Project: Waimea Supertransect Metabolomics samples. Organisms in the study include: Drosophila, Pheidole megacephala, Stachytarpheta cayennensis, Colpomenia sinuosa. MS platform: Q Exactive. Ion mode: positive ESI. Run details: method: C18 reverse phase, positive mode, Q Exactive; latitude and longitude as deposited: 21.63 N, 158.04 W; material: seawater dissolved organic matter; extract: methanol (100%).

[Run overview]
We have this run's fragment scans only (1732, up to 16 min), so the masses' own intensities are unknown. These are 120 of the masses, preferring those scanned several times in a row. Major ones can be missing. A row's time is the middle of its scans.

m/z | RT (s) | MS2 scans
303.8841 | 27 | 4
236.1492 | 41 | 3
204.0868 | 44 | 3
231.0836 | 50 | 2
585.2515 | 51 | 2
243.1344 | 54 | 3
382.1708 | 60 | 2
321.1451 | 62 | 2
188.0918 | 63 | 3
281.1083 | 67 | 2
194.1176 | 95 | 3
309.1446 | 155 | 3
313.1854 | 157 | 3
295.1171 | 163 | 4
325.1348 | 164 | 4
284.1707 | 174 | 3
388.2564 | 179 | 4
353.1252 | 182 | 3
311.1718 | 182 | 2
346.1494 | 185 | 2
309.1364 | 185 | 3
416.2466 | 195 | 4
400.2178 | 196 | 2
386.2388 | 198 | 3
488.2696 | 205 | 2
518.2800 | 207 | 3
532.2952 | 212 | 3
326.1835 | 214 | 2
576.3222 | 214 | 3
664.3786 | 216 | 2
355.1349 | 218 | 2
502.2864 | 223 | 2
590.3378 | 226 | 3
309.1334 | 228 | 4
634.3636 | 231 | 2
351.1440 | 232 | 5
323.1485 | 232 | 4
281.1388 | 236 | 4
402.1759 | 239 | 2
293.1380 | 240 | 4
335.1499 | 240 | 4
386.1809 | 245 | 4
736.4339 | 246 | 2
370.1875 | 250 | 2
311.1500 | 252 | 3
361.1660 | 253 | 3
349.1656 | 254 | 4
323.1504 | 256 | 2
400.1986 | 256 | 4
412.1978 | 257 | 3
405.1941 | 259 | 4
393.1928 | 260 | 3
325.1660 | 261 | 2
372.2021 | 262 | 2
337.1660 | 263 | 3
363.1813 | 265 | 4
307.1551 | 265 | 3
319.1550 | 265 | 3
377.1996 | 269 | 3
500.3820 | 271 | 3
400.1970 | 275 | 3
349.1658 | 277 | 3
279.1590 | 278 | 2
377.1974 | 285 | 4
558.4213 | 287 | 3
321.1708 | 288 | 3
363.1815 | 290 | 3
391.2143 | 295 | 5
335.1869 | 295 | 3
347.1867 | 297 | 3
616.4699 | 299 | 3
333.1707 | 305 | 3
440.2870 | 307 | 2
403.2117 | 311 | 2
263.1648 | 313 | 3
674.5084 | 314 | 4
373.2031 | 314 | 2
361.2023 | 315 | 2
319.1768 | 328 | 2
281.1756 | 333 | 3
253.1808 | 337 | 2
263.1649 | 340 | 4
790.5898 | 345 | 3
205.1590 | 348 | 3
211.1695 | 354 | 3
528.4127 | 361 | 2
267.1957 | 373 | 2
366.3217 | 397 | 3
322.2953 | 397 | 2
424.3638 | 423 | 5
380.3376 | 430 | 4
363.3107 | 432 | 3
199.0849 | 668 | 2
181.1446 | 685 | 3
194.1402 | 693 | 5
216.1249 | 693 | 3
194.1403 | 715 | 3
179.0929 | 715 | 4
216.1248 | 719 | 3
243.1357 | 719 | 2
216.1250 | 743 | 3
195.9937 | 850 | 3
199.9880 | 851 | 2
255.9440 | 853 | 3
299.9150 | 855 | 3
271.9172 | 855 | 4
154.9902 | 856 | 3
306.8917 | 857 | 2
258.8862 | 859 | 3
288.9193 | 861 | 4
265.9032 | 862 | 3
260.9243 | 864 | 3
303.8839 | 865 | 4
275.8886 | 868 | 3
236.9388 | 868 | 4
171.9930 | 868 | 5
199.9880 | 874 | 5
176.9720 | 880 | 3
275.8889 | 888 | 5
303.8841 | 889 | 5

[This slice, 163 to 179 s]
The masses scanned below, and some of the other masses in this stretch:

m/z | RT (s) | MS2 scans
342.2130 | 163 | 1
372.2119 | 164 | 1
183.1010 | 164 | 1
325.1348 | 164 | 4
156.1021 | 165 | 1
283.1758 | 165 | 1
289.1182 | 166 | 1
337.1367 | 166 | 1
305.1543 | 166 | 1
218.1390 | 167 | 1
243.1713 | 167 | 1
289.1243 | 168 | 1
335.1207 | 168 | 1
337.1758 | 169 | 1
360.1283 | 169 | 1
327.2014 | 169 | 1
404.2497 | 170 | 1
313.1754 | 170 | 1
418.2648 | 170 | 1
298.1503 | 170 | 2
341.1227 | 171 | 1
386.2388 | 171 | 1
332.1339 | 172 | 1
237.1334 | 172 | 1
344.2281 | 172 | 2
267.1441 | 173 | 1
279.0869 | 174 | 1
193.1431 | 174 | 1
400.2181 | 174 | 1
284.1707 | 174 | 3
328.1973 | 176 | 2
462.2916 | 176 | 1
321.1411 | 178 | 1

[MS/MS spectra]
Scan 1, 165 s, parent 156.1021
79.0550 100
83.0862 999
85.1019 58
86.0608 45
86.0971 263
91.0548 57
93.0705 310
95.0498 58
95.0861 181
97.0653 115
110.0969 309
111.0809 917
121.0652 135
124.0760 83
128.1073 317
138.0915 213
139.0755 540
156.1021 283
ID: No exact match. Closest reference: Norepinephrine, NCC(O)c1ccc(O)c(O)c1 ([M+H-H2O]+ 152.0706), shifted by +4.0313 (+H4). Ion formula C8H14NO2+. The scaffold is a hypothesis.
Annotated peaks:
- 79.0550 C6H7+ (loss of C2H7NO2)
- 83.0862 C6H11+ (loss of C2H3NO2)
- 85.1019 C6H13+ (loss of C2HNO2)
- 91.0548 C7H7+
- 93.0705 C7H9+ (loss of CH5NO2)
- 95.0498 C6H7O+ (loss of C2H7NO)
- 95.0861 C7H11+ (loss of CH3NO2)
- 97.0653 C6H9O+ (loss of C2H5NO)
- 110.0969 C7H12N+ (loss of CH2O2)
- 111.0809 C7H11O+ (loss of CH3NO)
- 124.0760 C7H10NO+ (loss of CH4O)
- 128.1073 C7H14NO+ (loss of CO)
- 138.0915 C8H12NO+ (loss of H2O)
- 139.0755 C8H11O2+ (loss of NH3)
- 156.1021 precursor

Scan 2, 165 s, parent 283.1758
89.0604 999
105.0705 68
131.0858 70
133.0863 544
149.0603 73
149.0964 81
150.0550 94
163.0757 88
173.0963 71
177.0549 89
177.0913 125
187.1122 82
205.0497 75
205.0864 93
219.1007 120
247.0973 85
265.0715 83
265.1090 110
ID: By mass alone: 89.0604 C4H9O2+. Ranked ion formulas (unconfirmed): C12H27O7+, score 0.18. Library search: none.

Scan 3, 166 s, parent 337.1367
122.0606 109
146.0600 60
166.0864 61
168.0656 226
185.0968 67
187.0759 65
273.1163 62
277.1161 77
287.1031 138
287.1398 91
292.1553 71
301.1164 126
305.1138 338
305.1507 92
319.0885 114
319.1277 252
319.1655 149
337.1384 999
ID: Likely calcium adduct ion: CaC11H27N3O4S+. (p = 0.51)

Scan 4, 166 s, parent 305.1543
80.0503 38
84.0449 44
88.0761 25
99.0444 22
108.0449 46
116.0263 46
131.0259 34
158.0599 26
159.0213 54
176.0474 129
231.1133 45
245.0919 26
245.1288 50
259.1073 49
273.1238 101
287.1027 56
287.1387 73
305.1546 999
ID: By mass alone: 99.0444 C5H7O2+, 88.0761 C4H10NO+, 84.0449 C4H6NO+, 80.0503 C5H6N+. No confident formula. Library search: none.

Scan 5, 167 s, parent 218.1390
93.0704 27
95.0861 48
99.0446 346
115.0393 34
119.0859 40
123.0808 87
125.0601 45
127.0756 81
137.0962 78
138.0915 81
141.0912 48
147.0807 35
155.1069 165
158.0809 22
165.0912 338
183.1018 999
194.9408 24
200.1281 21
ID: Composition C10H20NO4+; not identified further. (p = 1.00).
Annotated peaks:
- 95.0861 C7H11+
- 99.0446 C5H7O2+
- 119.0859 C9H11+
- 123.0808 C8H11O+
- 125.0601 C7H9O2+
- 127.0756 C7H11O2+ (loss of C3H9NO2)
- 137.0962 C9H13O+
- 141.0912 C8H13O2+ (loss of C2H7NO2)
- 155.1069 C9H15O2+ (loss of CH5NO2)
- 165.0912 C10H13O2+ (loss of 2 H2O + NH3)
- 183.1018 C10H15O3+ (loss of H2O + NH3)

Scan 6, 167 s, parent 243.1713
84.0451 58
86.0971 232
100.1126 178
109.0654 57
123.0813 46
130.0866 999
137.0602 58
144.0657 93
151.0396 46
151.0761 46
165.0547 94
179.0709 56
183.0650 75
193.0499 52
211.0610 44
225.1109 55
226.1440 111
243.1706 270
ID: Ion C12H23N2O3+, likely [M+H]+ of C12H22N2O3; structure open. (p = 0.89).
Annotated peaks:
- 84.0451 C4H6NO+
- 86.0971 C5H12N+
- 100.1126 C6H14N+
- 109.0654 C7H9O+
- 123.0813 C8H11O+
- 130.0866 C6H12NO2+
- 144.0657 C6H10NO3+ (loss of C6H13N)
- 151.0761 C9H11O2+
- 226.1440 C12H20NO3+ (loss of NH3)
- 243.1706 precursor

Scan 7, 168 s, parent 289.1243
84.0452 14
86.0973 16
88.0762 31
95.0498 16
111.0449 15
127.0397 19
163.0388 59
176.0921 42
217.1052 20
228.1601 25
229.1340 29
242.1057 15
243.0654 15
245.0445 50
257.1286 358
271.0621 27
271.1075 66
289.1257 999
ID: By mass alone: 127.0397 C6H7O3+, 88.0762 C4H10NO+. No confident formula. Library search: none.

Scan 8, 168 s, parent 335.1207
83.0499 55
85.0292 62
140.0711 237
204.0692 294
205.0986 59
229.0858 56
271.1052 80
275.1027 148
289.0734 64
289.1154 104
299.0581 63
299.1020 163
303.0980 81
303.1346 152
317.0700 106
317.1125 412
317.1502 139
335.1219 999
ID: Tentative composition C17H17F2N2O3+. (p = 0.60).
Ranked candidates for C17H16F2N2O3 [M+H]+:
- O=C(O)c1cn(C2CC2)c2c(F)c(N3CCCC3)c(F)cc2c1=O: 14%
- something else: 86%
Annotated peaks:
- 83.0499 C5H7O+
- 85.0292 C4H5O2+
- 140.0711 C7H10NO2+
- 229.0858 C14H13O3+
- 271.1052 C16H13F2N2+ (loss of CH2O2 + H2O)
- 289.1154 C16H15F2N2O+ (loss of CH2O2)
- 317.1125 C17H15F2N2O2+ (loss of H2O)
- 335.1219 precursor

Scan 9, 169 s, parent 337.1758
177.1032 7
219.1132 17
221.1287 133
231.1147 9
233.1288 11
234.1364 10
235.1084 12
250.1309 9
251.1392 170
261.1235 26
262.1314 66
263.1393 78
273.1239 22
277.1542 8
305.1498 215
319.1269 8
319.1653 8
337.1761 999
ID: Composition C17H25N2O5+; not identified further. (p = 0.96).
Annotated peaks:
- 219.1132 C12H15N2O2+
- 221.1287 C12H17N2O2+
- 231.1147 C13H15N2O2+
- 233.1288 C13H17N2O2+
- 235.1084 C12H15N2O3+
- 251.1392 C13H19N2O3+ (loss of C4H6O2)
- 261.1235 C14H17N2O3+ (loss of C3H8O2)
- 262.1314 C14H18N2O3+•
- 263.1393 C14H19N2O3+ (loss of C3H6O2)
- 273.1239 C15H17N2O3+
- 305.1498 C16H21N2O4+ (loss of CH4O)
- 337.1761 precursor

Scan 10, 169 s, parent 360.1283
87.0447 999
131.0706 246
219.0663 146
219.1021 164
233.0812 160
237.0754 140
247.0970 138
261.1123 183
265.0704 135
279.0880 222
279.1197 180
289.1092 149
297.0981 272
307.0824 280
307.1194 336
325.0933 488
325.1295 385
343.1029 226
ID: Ion C15H22NO9+, likely [M+NH4]+ of C15H18O9; structure open. (p = 0.96).
Annotated peaks:
- 87.0447 C4H7O2+
- 131.0706 C6H11O3+
- 219.0663 C12H11O4+
- 219.1021 C13H15O3+
- 233.0812 C13H13O4+
- 247.0970 C14H15O4+
- 279.0880 C14H15O6+
- 297.0981 C14H17O7+ (loss of CH5NO2)
- 307.0824 C15H15O7+ (loss of 2 H2O + NH3)
- 325.0933 C15H17O8+ (loss of H2O + NH3)
- 343.1029 C15H19O9+ (loss of NH3)

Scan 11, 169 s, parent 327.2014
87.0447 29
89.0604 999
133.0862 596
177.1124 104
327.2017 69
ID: Composition C14H31O8+; not identified further. (p = 1.00).
Annotated peaks:
- 89.0604 C4H9O2+
- 133.0862 C6H13O3+
- 177.1124 C8H17O4+
- 327.2017 precursor

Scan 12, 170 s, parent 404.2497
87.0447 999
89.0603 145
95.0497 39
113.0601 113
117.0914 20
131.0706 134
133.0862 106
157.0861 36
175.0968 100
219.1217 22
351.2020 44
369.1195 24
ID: Tentative composition C16H38NO10+. Another ion of the same compound would help confirm this. (p = 0.90).
Annotated peaks:
- 87.0447 C4H7O2+
- 89.0603 C4H9O2+
- 113.0601 C6H9O2+
- 131.0706 C6H11O3+
- 133.0862 C6H13O3+
- 175.0968 C8H15O4+
- 351.2020 C16H31O8+ (loss of 2 H2O + NH3)

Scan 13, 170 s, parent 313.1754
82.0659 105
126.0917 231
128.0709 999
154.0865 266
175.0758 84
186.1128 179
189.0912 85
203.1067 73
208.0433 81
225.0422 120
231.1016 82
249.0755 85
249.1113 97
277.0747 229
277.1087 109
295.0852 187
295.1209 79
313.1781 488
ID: By mass alone: 126.0917 C7H12NO+, 82.0659 C5H8N+. Ranked ion formulas (unconfirmed): C15H25N2O5+, score 0.15. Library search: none.

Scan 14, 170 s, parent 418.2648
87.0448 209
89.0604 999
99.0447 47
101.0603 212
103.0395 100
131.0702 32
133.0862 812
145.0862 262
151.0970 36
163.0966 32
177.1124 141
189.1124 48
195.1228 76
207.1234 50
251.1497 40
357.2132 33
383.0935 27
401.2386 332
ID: Ion C17H40NO10+, likely [M+NH4]+ of C17H36O10; structure open. (p = 0.99). Likely class: Glycerolipids.
Ranked candidates for C17H36O10 [M+NH4]+:
- OCCOCCOCCOCCOCCOCC(O)COCCOCCO (in silico): 8%
- OCCOCCOCCOCCOCC(O)COCCOCCOCCO (in silico): 7%
- something else: 85%
Annotated peaks:
- 87.0448 C4H7O2+
- 89.0604 C4H9O2+
- 99.0447 C5H7O2+
- 101.0603 C5H9O2+
- 103.0395 C4H7O3+
- 133.0862 C6H13O3+
- 145.0862 C7H13O3+
- 177.1124 C8H17O4+
- 189.1124 C9H17O4+
- 195.1228 C8H19O5+
- 207.1234 C9H19O5+
- 401.2386 C17H37O10+ (loss of NH3)

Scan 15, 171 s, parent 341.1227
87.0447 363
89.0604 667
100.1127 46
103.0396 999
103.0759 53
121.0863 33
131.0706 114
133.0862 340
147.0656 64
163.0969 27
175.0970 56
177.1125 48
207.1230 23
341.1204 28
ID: Tentative composition C16H21O8+. (p = 0.69).
Annotated peaks:
- 87.0447 C4H7O2+
- 89.0604 C4H9O2+
- 103.0396 C4H7O3+
- 103.0759 C5H11O2+
- 131.0706 C6H11O3+
- 133.0862 C6H13O3+
- 147.0656 C6H11O4+
- 175.0970 C8H15O4+
- 177.1125 C8H17O4+

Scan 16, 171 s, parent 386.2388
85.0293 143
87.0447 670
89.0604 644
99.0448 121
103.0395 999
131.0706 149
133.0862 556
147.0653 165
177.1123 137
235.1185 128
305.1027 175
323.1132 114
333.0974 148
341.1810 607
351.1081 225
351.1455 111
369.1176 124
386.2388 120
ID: Ion C16H36NO9+, likely [M+NH4]+ of C16H32O9; structure open. (p = 0.93).
Ranked candidates for C16H32O9 [M+NH4]+:
- CCOC(=O)COCCOCCOCCOCCOCCOCCO: 15%
- something else: 85%
Annotated peaks:
- 85.0293 C4H5O2+
- 87.0447 C4H7O2+
- 89.0604 C4H9O2+
- 99.0448 C5H7O2+
- 103.0395 C4H7O3+
- 131.0706 C6H11O3+
- 133.0862 C6H13O3+
- 147.0653 C6H11O4+
- 177.1123 C8H17O4+
- 341.1810 C14H29O9+ (loss of C2H7N)
- 386.2388 precursor

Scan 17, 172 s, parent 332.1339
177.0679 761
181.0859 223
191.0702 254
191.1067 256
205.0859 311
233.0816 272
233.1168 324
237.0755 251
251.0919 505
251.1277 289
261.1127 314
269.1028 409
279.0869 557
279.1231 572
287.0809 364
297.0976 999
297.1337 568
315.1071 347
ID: Ion C14H22NO8+, likely [M+NH4]+ of C14H18O8; structure open. (p = 0.89).
Annotated peaks:
- 181.0859 C10H13O3+
- 191.0702 C11H11O3+
- 191.1067 C12H15O2+
- 205.0859 C12H13O3+
- 233.0816 C13H13O4+
- 237.0755 C12H13O5+
- 251.0919 C13H15O5+
- 269.1028 C13H17O6+ (loss of CH5NO2)
- 279.0869 C14H15O6+ (loss of 2 H2O + NH3)
- 297.0976 C14H17O7+ (loss of H2O + NH3)

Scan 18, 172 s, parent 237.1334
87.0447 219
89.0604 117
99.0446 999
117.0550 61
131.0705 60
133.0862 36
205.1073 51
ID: Ion C10H21O6+, likely [M+H]+ of C10H20O6; structure open. (p = 0.99).
Ranked candidates for C10H20O6 [M+H]+:
- methyl 3-[2-[2-(2-hydroxyethoxy)ethoxy]ethoxy]propanoate, COC(=O)CCOCCOCCOCCO: 7%
- COCCOC(=O)CCOCCOCCO (in silico): 4%
- something else: 89%
Annotated peaks:
- 87.0447 C4H7O2+
- 89.0604 C4H9O2+
- 99.0446 C5H7O2+
- 117.0550 C5H9O3+
- 131.0705 C6H11O3+
- 205.1073 C9H17O5+ (loss of CH4O)

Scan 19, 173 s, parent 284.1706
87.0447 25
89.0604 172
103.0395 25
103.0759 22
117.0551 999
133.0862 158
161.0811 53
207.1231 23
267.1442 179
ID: Tentatively COC(=O)COCCOCCOCCOCCO (C11H22O7, [M+NH4]+). (p = 0.69). Likely class: Carboxylic acids and derivatives.
Ranked candidates for C11H22O7 [M+NH4]+:
- COC(=O)COCCOCCOCCOCCO: 69%
- something else: 31%
Annotated peaks:
- 89.0604 C4H9O2+
- 117.0551 C5H9O3+
- 133.0862 C6H13O3+
- 267.1442 C11H23O7+ (loss of NH3)

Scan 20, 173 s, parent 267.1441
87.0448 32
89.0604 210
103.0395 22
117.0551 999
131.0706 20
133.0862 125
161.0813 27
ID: Comes out with scan 19, and together they fit one molecule, C11H22O7, as [M+NH4]+ there and [M+H]+ here. So this ion is probably C11H23O7+.
Annotated peaks:
- 89.0604 C4H9O2+
- 117.0551 C5H9O3+
- 133.0862 C6H13O3+

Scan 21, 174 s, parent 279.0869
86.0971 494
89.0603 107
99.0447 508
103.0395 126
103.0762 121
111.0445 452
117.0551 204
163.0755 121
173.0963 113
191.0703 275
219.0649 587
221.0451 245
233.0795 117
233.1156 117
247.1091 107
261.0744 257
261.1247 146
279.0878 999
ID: Appears at about the same time as scan 17, and together they fit one molecule, C14H18O8, as [M+NH4]+ there and [M+H-2H2O]+ here. Going by this scan only: By mass alone: 117.0551 C5H9O3+, 111.0445 C6H7O2+, 103.0395 C4H7O3+, 99.0447 C5H7O2+, 89.0603 C4H9O2+, 86.0971 C5H12N+. No confident formula. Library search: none.

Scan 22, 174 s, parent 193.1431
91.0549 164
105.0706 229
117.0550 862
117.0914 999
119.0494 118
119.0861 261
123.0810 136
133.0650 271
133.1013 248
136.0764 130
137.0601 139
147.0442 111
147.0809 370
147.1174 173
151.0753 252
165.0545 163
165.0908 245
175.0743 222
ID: Ion C9H21O4+, likely [M+H]+ of C9H20O4; structure open. Some main peaks are unassigned, so the spectrum may be mixed.

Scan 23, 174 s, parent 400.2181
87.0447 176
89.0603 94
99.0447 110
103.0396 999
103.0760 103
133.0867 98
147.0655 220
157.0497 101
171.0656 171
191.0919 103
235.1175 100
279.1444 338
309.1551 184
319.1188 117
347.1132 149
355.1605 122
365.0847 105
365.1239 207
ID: Ion C16H34NO10+, likely [M+NH4]+ of C16H30O10; structure open. (p = 0.80). Likely class: Carboxylic acids and derivatives.
Ranked candidates for C16H30O10 [M+NH4]+:
- CCOC(=O)COCCOCCOCCOCCOCCOCC(=O)O (in silico): 14%
- COC(=O)CCOCCOCCOCCOCCOCCOCC(=O)O: 5%
- something else: 81%
Annotated peaks:
- 87.0447 C4H7O2+
- 89.0603 C4H9O2+
- 99.0447 C5H7O2+
- 103.0396 C4H7O3+
- 103.0760 C5H11O2+
- 133.0867 C6H13O3+
- 147.0655 C6H11O4+
- 157.0497 C7H9O4+
- 171.0656 C8H11O4+
- 191.0919 C8H15O5+
- 235.1175 C10H19O6+
- 279.1444 C12H23O7+
- 309.1551 C13H25O8+ (loss of C3H9NO2)
- 355.1605 C14H27O10+ (loss of C2H7N)

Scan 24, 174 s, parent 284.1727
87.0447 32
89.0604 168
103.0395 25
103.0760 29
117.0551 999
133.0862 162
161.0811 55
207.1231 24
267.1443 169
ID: By mass alone: 89.0604 C4H9O2+. No confident formula. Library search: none.

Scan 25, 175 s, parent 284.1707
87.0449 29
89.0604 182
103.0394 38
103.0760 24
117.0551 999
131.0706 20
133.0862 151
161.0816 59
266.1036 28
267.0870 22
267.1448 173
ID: Tentatively COC(=O)COCCOCCOCCOCCO (C11H22O7, [M+NH4]+). (p = 0.69). Likely class: Carboxylic acids and derivatives.
Ranked candidates for C11H22O7 [M+NH4]+:
- COC(=O)COCCOCCOCCOCCO: 69%
- something else: 31%
Annotated peaks:
- 89.0604 C4H9O2+
- 117.0551 C5H9O3+
- 133.0862 C6H13O3+
- 267.1448 C11H23O7+ (loss of NH3)

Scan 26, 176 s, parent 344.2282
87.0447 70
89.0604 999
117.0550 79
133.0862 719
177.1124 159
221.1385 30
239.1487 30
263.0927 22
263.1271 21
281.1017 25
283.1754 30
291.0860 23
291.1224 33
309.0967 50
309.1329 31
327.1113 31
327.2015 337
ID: [M+NH4]+ of C14H30O8; probably heptaethylene glycol, OCCOCCOCCOCCOCCOCCOCCO or a near isomer. (p = 0.90).
Ranked candidates for C14H30O8 [M+NH4]+:
- heptaethylene glycol, OCCOCCOCCOCCOCCOCCOCCO: 15%
- something else: 85%
Annotated peaks:
- 87.0447 C4H7O2+
- 89.0604 C4H9O2+
- 117.0550 C5H9O3+
- 133.0862 C6H13O3+
- 177.1124 C8H17O4+
- 327.2015 C14H31O8+ (loss of NH3)

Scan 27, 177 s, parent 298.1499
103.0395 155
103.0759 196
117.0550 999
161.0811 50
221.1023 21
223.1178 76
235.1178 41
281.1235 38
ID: Composition C11H24NO8+; not identified further. (p = 1.00).
Annotated peaks:
- 103.0395 C4H7O3+
- 103.0759 C5H11O2+
- 117.0550 C5H9O3+
- 161.0811 C7H13O4+
- 223.1178 C9H19O6+ (loss of C2H5NO2)
- 235.1178 C10H19O6+ (loss of CH5NO2)

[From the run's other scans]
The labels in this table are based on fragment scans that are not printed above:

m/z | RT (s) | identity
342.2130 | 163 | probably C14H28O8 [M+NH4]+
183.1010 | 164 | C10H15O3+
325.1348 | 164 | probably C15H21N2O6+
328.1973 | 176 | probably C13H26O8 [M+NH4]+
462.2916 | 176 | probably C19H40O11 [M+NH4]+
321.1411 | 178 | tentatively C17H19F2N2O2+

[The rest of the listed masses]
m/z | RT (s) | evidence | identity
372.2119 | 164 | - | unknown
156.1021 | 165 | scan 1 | C8H14NO2+
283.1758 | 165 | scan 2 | unknown
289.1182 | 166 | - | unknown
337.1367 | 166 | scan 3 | probably a calcium adduct ion
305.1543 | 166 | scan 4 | unknown
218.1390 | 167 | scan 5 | C10H20NO4+
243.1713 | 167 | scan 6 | probably C12H22N2O3 [M+H]+
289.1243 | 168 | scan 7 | unknown
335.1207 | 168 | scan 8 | tentatively C17H17F2N2O3+
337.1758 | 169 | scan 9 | C17H25N2O5+
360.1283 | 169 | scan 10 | probably C15H18O9 [M+NH4]+
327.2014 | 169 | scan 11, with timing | probably [M+H]+ of the molecule that gives 344.2281 (likely heptaethylene glycol or an isomer), usually a lab contaminant
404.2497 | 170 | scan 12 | tentatively C16H38NO10+
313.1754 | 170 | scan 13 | unknown
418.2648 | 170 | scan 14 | probably C17H36O10 [M+NH4]+
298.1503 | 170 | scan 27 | C11H24NO8+
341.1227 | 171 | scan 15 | tentatively C16H21O8+
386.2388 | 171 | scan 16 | probably C16H32O9 [M+NH4]+
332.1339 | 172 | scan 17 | probably C14H18O8 [M+NH4]+
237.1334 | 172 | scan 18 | probably C10H20O6 [M+H]+
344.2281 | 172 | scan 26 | likely heptaethylene glycol or an isomer, C14H30O8 [M+NH4]+, usually a lab contaminant
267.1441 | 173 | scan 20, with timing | probably [M+H]+ of the molecule that gives 284.1707 (tentatively COC(=O)COCCOCCOCCOCCO), usually a lab contaminant
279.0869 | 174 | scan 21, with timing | probably [M+H-2H2O]+ of the molecule that gives 332.1339 (C14H18O8)
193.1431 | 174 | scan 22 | probably C9H20O4 [M+H]+ (the spectrum may be mixed)
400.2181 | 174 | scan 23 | probably C16H30O10 [M+NH4]+
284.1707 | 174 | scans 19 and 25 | tentatively COC(=O)COCCOCCOCCOCCO, C11H22O7 [M+NH4]+, usually a lab contaminant

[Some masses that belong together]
- At 172 s, 2 masses probably come from one molecule, C14H18O8: 332.1339 [M+NH4]+ and 279.0869 [M+H-2H2O]+.
- At 172 s, 2 masses probably come from one molecule, likely heptaethylene glycol or an isomer (C14H30O8), usually a lab contaminant: 344.2281 [M+NH4]+ and 327.2014 [M+H]+.
- At 174 s, 2 masses probably come from one molecule, tentatively COC(=O)COCCOCCOCCOCCO (C11H22O7), usually a lab contaminant: 284.1707 [M+NH4]+ and 267.1441 [M+H]+.